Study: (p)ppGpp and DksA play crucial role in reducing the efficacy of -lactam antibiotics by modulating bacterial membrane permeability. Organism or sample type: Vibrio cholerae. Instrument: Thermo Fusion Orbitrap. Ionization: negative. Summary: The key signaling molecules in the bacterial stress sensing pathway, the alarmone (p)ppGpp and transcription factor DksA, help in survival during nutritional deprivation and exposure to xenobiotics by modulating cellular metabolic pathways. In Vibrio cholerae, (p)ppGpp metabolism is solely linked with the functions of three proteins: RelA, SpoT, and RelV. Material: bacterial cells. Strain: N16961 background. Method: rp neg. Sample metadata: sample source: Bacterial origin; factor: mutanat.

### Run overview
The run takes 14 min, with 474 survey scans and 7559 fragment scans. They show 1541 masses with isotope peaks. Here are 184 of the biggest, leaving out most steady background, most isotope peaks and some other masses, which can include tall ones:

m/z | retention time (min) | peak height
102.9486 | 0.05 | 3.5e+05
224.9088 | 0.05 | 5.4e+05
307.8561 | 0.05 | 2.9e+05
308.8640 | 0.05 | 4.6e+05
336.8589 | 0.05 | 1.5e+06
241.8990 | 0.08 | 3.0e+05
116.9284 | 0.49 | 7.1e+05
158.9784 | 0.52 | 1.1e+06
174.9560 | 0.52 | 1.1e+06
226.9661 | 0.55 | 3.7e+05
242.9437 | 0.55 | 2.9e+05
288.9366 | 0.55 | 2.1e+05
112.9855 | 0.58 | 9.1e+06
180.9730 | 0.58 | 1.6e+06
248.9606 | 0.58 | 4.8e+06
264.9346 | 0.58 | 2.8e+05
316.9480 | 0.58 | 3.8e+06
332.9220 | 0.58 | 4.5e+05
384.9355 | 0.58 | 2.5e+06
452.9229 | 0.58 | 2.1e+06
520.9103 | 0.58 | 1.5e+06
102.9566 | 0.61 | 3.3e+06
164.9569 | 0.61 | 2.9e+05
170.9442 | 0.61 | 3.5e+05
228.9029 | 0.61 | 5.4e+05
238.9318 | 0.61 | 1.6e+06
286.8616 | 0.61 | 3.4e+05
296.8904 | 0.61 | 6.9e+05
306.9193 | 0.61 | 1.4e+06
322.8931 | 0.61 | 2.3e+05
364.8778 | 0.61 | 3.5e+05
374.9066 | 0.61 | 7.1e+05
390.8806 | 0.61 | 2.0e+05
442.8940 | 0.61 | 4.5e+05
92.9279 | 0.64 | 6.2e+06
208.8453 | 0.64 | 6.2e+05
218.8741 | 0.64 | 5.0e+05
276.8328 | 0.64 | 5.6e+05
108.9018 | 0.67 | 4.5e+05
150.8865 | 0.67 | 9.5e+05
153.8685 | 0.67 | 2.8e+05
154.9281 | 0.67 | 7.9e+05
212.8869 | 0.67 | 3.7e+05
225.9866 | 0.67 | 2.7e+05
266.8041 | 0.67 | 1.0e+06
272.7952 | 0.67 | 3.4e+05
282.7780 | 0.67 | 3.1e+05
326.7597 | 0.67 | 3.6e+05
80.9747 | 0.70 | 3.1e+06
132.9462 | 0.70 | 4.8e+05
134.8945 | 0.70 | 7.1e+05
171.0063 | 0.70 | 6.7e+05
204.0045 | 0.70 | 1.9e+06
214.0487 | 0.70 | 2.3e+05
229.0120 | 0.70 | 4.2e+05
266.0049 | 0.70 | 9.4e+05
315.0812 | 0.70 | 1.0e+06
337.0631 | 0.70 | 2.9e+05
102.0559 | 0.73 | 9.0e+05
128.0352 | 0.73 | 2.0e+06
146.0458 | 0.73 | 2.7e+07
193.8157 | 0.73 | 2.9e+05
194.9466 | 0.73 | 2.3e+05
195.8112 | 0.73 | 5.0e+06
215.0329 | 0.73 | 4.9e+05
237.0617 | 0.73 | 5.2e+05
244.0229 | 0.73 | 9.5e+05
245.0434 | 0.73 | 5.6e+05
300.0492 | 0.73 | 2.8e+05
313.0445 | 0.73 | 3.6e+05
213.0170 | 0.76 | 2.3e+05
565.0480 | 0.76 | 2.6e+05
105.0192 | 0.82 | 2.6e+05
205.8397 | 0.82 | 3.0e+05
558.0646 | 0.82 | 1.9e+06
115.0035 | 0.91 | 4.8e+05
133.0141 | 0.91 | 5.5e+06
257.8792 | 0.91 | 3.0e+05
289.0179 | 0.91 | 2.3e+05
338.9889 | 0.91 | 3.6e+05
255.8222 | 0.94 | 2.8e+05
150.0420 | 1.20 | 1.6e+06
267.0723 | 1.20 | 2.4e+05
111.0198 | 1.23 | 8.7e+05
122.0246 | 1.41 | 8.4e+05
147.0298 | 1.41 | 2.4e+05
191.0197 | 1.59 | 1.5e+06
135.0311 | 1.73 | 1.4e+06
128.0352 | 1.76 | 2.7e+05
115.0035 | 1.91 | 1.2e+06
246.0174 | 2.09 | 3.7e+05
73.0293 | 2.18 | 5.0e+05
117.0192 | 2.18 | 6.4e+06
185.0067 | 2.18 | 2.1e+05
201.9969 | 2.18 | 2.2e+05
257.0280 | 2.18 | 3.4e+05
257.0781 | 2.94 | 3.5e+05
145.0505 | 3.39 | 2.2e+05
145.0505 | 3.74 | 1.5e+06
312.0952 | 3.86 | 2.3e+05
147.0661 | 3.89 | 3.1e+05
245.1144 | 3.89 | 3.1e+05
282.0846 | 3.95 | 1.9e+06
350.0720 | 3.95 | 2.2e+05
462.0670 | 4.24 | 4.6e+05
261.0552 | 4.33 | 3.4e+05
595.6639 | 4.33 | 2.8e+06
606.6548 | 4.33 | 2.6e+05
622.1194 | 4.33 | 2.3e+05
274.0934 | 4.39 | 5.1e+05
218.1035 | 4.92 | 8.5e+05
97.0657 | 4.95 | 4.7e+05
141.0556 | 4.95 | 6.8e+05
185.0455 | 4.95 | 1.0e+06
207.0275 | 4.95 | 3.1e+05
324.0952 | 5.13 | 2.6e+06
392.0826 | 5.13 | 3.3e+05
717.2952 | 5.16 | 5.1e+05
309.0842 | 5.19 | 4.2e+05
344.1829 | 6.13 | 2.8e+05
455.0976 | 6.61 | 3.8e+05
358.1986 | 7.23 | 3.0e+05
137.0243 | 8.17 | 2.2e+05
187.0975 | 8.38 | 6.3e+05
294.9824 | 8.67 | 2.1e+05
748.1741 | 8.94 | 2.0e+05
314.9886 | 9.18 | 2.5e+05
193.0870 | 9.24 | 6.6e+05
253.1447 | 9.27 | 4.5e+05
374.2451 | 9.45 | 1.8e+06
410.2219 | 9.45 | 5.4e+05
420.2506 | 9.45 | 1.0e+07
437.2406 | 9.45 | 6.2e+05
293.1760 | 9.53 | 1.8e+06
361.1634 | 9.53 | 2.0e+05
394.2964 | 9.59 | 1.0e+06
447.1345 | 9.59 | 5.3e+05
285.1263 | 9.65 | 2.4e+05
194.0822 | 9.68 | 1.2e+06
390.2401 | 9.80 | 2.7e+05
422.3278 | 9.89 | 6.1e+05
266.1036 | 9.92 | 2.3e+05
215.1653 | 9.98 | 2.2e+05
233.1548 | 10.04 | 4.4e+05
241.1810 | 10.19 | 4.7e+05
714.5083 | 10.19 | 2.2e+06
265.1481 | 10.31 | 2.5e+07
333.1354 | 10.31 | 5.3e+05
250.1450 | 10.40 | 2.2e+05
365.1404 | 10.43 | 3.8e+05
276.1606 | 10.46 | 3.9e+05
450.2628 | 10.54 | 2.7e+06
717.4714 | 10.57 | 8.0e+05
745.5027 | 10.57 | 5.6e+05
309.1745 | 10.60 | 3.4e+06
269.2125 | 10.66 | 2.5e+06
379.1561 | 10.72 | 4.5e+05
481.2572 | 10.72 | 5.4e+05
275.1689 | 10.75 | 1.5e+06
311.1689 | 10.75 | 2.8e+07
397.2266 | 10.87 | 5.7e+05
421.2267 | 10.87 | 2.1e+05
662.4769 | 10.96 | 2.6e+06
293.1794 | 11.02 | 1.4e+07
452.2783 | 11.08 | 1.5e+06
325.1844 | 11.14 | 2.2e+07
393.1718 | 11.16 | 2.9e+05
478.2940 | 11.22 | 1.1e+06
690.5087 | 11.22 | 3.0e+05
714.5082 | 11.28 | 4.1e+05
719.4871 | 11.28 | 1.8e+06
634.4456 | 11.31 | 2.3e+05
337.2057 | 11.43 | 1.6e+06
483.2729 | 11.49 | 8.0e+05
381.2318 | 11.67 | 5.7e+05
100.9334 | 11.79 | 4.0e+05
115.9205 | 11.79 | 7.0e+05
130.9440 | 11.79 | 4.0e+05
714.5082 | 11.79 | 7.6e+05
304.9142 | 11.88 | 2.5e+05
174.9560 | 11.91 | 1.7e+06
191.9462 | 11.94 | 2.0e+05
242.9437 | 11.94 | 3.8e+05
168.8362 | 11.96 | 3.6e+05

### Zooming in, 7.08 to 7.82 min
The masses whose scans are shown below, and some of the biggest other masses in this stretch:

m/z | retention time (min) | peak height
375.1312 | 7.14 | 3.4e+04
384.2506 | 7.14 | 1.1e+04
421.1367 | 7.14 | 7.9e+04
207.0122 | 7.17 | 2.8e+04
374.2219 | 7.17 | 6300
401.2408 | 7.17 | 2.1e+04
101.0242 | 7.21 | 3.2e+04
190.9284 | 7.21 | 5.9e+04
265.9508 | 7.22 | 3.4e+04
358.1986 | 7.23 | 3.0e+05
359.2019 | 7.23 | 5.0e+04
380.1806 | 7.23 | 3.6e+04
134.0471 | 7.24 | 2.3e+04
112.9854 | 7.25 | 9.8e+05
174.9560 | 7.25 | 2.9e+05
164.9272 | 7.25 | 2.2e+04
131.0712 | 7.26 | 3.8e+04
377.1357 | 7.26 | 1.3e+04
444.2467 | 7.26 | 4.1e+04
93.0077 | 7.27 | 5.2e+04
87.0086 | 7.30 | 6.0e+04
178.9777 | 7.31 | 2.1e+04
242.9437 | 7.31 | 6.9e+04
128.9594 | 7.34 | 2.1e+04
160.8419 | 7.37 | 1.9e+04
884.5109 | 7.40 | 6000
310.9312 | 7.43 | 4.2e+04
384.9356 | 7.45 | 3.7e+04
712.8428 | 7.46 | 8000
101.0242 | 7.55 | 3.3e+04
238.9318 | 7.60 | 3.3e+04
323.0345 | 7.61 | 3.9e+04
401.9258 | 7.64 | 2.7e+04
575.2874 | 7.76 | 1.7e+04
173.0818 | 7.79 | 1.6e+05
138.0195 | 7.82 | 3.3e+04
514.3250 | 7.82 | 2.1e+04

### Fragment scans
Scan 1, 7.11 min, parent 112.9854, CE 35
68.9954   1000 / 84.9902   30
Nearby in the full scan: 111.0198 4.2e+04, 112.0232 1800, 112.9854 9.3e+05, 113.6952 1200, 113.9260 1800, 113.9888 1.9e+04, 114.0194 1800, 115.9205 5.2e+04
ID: Tentatively Trifluoroacetic acid, O=C(O)C(F)(F)F (C2HF3O2, [M-H]-).
Peaks:
68.9954 = CF3- (CO2 lost)
Ranked candidates for C2HF3O2 [M-H]-:
0.65 Trifluoroacetic acid, O=C(O)C(F)(F)F
0.35 none of these

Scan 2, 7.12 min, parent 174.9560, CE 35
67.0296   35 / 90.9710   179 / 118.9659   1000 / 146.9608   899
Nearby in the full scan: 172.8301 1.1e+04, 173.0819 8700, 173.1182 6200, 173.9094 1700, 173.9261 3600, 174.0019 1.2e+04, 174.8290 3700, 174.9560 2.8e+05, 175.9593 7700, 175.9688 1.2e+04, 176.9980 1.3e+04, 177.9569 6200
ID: Probably not a sample metabolite as such: calcium adduct ion, CaC3H3O6-.

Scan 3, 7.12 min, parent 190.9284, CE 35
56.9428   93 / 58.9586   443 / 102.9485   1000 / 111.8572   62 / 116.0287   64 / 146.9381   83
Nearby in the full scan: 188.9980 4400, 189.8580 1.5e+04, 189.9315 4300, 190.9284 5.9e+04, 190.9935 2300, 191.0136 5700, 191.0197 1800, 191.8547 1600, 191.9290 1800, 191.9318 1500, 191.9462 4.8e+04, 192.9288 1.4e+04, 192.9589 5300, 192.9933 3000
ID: Likely inorganic or metal-containing ion.

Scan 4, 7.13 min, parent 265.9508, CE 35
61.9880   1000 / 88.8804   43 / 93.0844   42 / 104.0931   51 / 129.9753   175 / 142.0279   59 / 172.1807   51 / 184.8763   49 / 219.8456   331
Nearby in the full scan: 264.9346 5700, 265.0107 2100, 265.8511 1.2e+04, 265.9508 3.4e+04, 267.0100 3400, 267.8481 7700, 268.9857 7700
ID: Probably not a sample metabolite as such: salt cluster ion, C3H3NO9Na3-.

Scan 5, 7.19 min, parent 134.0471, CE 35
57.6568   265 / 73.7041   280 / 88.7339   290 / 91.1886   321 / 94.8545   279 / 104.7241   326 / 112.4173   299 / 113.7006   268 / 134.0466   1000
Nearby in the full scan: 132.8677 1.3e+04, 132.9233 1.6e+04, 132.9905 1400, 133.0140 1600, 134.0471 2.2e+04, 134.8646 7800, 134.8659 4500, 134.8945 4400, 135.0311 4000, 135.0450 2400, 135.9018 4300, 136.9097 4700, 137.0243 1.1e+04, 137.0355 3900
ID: Ion formula probably C5H4N5-. A better scan would help confirm this. Much of the strong signal is not assigned to this ion.

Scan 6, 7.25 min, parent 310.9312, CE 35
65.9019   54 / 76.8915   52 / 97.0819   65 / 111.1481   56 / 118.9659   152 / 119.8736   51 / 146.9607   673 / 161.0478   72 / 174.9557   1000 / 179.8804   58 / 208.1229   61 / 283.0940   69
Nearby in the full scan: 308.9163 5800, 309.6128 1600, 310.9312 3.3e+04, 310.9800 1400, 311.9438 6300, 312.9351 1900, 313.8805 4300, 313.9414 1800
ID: Likely inorganic or metal-containing ion.

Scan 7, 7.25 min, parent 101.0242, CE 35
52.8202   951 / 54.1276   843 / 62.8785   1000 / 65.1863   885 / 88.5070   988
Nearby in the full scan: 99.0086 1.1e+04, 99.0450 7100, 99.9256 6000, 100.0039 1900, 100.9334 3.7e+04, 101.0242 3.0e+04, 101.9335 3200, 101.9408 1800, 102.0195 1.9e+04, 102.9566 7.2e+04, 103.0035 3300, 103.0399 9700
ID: Ion formula C4H5O3-; adduct and structure open. A better scan would help confirm this. Much of the strong signal is not assigned to this ion. The spectrum may be mixed.

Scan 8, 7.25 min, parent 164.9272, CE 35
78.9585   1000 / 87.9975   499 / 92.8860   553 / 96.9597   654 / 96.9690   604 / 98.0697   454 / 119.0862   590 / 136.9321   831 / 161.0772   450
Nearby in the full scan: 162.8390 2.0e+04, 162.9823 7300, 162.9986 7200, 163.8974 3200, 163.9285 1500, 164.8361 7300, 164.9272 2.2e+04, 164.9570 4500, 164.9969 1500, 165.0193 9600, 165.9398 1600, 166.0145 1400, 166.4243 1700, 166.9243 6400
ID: Likely inorganic or metal-containing ion. The spectrum may be mixed.

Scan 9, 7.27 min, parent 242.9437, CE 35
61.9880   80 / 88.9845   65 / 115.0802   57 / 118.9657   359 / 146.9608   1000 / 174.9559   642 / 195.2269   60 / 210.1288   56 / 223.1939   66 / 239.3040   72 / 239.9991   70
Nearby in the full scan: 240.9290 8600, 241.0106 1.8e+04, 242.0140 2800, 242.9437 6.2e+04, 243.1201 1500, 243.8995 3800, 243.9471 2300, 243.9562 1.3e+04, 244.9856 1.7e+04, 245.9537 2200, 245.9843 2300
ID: Likely inorganic or metal-containing ion. A better scan would help confirm this.

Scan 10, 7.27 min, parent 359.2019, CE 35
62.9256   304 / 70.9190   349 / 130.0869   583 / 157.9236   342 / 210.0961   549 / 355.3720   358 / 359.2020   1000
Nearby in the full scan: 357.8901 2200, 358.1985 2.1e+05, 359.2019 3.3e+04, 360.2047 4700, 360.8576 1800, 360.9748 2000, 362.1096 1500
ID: Ion formula C16H28N3O6-; adduct and structure open. What was isolated is the M+1 isotope of that ion.

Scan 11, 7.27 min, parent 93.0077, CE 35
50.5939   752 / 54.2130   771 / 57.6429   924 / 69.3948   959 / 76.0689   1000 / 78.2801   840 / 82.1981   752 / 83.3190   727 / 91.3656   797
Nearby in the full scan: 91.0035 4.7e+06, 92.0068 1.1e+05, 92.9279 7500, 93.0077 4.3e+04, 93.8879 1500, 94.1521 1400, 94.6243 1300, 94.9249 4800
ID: Likely inorganic or metal-containing ion. A better scan would help confirm this.

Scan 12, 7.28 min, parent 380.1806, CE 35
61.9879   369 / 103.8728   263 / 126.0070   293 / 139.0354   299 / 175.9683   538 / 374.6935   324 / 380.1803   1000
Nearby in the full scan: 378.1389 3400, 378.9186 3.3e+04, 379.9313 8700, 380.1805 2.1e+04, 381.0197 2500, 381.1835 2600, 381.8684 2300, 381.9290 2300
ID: Ion formula C16H27N3NaO6-; adduct and structure open. Another ion of the same compound would help confirm this.

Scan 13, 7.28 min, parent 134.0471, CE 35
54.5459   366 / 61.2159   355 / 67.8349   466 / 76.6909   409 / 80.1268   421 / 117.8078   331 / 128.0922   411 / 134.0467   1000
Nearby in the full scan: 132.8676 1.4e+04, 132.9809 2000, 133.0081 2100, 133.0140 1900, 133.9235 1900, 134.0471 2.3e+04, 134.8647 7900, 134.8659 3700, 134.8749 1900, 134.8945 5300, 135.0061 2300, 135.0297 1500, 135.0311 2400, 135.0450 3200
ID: Ion formula probably C5H4N5-. A better scan would help confirm this. Much of the strong signal is not assigned to this ion.

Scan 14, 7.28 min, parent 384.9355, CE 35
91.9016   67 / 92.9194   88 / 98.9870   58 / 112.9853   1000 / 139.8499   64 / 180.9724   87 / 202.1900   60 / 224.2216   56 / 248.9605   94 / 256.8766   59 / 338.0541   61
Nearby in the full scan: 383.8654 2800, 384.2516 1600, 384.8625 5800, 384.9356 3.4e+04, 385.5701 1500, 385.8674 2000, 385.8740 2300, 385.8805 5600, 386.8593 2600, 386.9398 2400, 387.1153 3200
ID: Probably not a sample metabolite as such: salt cluster ion, C6O6F9Na2-.

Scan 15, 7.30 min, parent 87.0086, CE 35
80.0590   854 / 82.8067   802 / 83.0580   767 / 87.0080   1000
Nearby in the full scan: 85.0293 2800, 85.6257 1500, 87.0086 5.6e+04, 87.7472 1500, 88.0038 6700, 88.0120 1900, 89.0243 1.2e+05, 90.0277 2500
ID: Ion formula probably C3H3O3-. Possibly formed in the source. Much of the strong signal is not assigned to this ion.

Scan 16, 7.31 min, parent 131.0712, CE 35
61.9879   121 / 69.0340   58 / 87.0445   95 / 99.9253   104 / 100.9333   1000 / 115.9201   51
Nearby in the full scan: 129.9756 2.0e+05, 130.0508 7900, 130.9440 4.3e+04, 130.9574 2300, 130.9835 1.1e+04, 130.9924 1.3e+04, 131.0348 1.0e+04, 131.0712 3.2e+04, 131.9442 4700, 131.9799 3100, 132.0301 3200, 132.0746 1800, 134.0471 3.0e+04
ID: Likely inorganic or metal-containing ion. The spectrum may be mixed.

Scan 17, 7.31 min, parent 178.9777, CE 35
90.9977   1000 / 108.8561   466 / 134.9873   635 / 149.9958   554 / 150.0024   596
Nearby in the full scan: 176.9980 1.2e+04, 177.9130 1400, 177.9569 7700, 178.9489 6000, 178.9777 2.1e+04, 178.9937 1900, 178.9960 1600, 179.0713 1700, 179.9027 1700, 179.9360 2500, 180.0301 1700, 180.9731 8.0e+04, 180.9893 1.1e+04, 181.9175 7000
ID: Likely inorganic or metal-containing ion. A better scan would help confirm this.

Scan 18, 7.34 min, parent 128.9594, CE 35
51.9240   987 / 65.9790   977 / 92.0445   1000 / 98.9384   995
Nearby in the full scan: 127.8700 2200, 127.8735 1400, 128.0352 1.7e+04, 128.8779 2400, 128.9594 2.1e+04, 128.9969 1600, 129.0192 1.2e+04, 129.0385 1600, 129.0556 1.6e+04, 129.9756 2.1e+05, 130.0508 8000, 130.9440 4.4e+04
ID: Likely inorganic or metal-containing ion. The spectrum may be mixed.

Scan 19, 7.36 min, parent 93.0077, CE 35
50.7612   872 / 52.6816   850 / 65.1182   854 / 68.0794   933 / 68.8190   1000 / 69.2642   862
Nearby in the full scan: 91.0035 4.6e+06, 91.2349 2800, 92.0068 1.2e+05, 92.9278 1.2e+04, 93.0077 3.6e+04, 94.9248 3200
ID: Likely inorganic or metal-containing ion. A better scan would help confirm this.

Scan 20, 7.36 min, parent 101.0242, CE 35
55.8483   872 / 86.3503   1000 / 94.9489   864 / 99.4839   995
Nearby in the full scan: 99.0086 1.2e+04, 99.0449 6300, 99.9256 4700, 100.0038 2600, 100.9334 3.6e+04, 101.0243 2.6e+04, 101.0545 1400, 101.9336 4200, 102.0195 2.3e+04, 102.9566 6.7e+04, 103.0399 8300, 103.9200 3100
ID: Ion formula C4H5O3-; adduct and structure open. A better scan would help confirm this. Much of the strong signal is not assigned to this ion. The spectrum may be mixed.

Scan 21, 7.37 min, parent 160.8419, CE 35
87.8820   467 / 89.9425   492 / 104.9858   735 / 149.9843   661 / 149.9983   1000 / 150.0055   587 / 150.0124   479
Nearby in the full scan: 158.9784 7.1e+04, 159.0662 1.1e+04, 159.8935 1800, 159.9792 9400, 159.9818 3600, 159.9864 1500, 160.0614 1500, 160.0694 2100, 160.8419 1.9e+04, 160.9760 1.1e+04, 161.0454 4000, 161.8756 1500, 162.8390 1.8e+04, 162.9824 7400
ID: Likely inorganic or metal-containing ion. A better scan would help confirm this.

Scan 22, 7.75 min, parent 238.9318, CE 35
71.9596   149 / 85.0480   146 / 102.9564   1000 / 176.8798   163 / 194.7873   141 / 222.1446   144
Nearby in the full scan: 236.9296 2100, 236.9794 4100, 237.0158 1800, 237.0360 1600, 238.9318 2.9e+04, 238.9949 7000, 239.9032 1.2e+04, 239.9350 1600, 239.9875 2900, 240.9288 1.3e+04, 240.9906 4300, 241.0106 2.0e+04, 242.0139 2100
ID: Likely inorganic or metal-containing ion.

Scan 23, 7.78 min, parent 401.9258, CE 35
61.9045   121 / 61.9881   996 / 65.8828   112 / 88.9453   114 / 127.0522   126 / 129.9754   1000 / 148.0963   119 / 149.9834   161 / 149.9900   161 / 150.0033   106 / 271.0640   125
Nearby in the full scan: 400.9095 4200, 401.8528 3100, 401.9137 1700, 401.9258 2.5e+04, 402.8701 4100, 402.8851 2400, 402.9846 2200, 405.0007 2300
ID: Probably not a sample metabolite as such: salt cluster ion, C5H5NO13Na5-.

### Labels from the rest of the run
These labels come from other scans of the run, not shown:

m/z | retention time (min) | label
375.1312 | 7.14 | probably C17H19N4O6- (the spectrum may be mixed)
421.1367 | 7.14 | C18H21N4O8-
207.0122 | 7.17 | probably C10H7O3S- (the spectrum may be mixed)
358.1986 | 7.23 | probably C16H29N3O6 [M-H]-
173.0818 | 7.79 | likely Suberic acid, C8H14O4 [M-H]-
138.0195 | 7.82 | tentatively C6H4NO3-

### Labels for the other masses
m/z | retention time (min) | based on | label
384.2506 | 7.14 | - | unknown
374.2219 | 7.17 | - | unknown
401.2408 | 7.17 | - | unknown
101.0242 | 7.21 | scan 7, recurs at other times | probably C4H5O3- (the spectrum may be mixed) (perhaps background, or a peak's tail)
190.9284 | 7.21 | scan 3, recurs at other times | probably an inorganic or metal-containing ion (perhaps background, or a peak's tail)
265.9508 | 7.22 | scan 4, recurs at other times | probably a salt cluster ion (perhaps background, or a peak's tail)
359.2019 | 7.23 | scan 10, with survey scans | probably an isotope peak of 358.1986
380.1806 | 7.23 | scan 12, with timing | probably [M+Na-2H]- of the molecule that gives 358.1986 (C16H29N3O6)
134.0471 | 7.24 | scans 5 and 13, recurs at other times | tentatively C5H4N5- (the spectrum may be mixed) (perhaps background, or a peak's tail)
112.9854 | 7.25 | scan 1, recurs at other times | tentatively Trifluoroacetic acid, C2HF3O2 [M-H]-, usually a lab contaminant (perhaps background, or a peak's tail)
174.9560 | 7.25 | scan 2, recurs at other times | probably a calcium adduct ion (perhaps background, or a peak's tail)
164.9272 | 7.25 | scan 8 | probably an inorganic or metal-containing ion
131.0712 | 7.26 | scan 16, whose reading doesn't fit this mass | unknown
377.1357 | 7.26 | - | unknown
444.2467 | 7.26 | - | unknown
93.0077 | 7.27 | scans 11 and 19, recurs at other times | probably an inorganic or metal-containing ion (perhaps background, or a peak's tail)
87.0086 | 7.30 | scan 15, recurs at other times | tentatively C3H3O3- (the spectrum may be mixed) (perhaps background, or a peak's tail)
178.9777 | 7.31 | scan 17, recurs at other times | probably an inorganic or metal-containing ion (perhaps background, or a peak's tail)
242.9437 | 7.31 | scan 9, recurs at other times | probably an inorganic or metal-containing ion (perhaps background, or a peak's tail)
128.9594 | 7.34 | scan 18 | probably an inorganic or metal-containing ion
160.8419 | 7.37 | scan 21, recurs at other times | probably an inorganic or metal-containing ion (perhaps background, or a peak's tail)
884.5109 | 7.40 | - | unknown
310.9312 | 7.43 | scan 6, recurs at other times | probably an inorganic or metal-containing ion (perhaps background, or a peak's tail)
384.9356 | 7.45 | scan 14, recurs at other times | probably a salt cluster ion (perhaps background, or a peak's tail)
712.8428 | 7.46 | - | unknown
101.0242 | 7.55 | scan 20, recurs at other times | probably C4H5O3- (the spectrum may be mixed) (perhaps background, or a peak's tail)
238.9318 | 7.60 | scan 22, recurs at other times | probably an inorganic or metal-containing ion (perhaps background, or a peak's tail)
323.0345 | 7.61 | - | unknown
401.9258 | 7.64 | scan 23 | probably a salt cluster ion
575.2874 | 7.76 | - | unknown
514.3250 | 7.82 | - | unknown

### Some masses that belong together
- At 7.23 min, 2 masses probably come from one molecule, C16H29N3O6: 358.1986 [M-H]- and 380.1806 [M+Na-2H]-.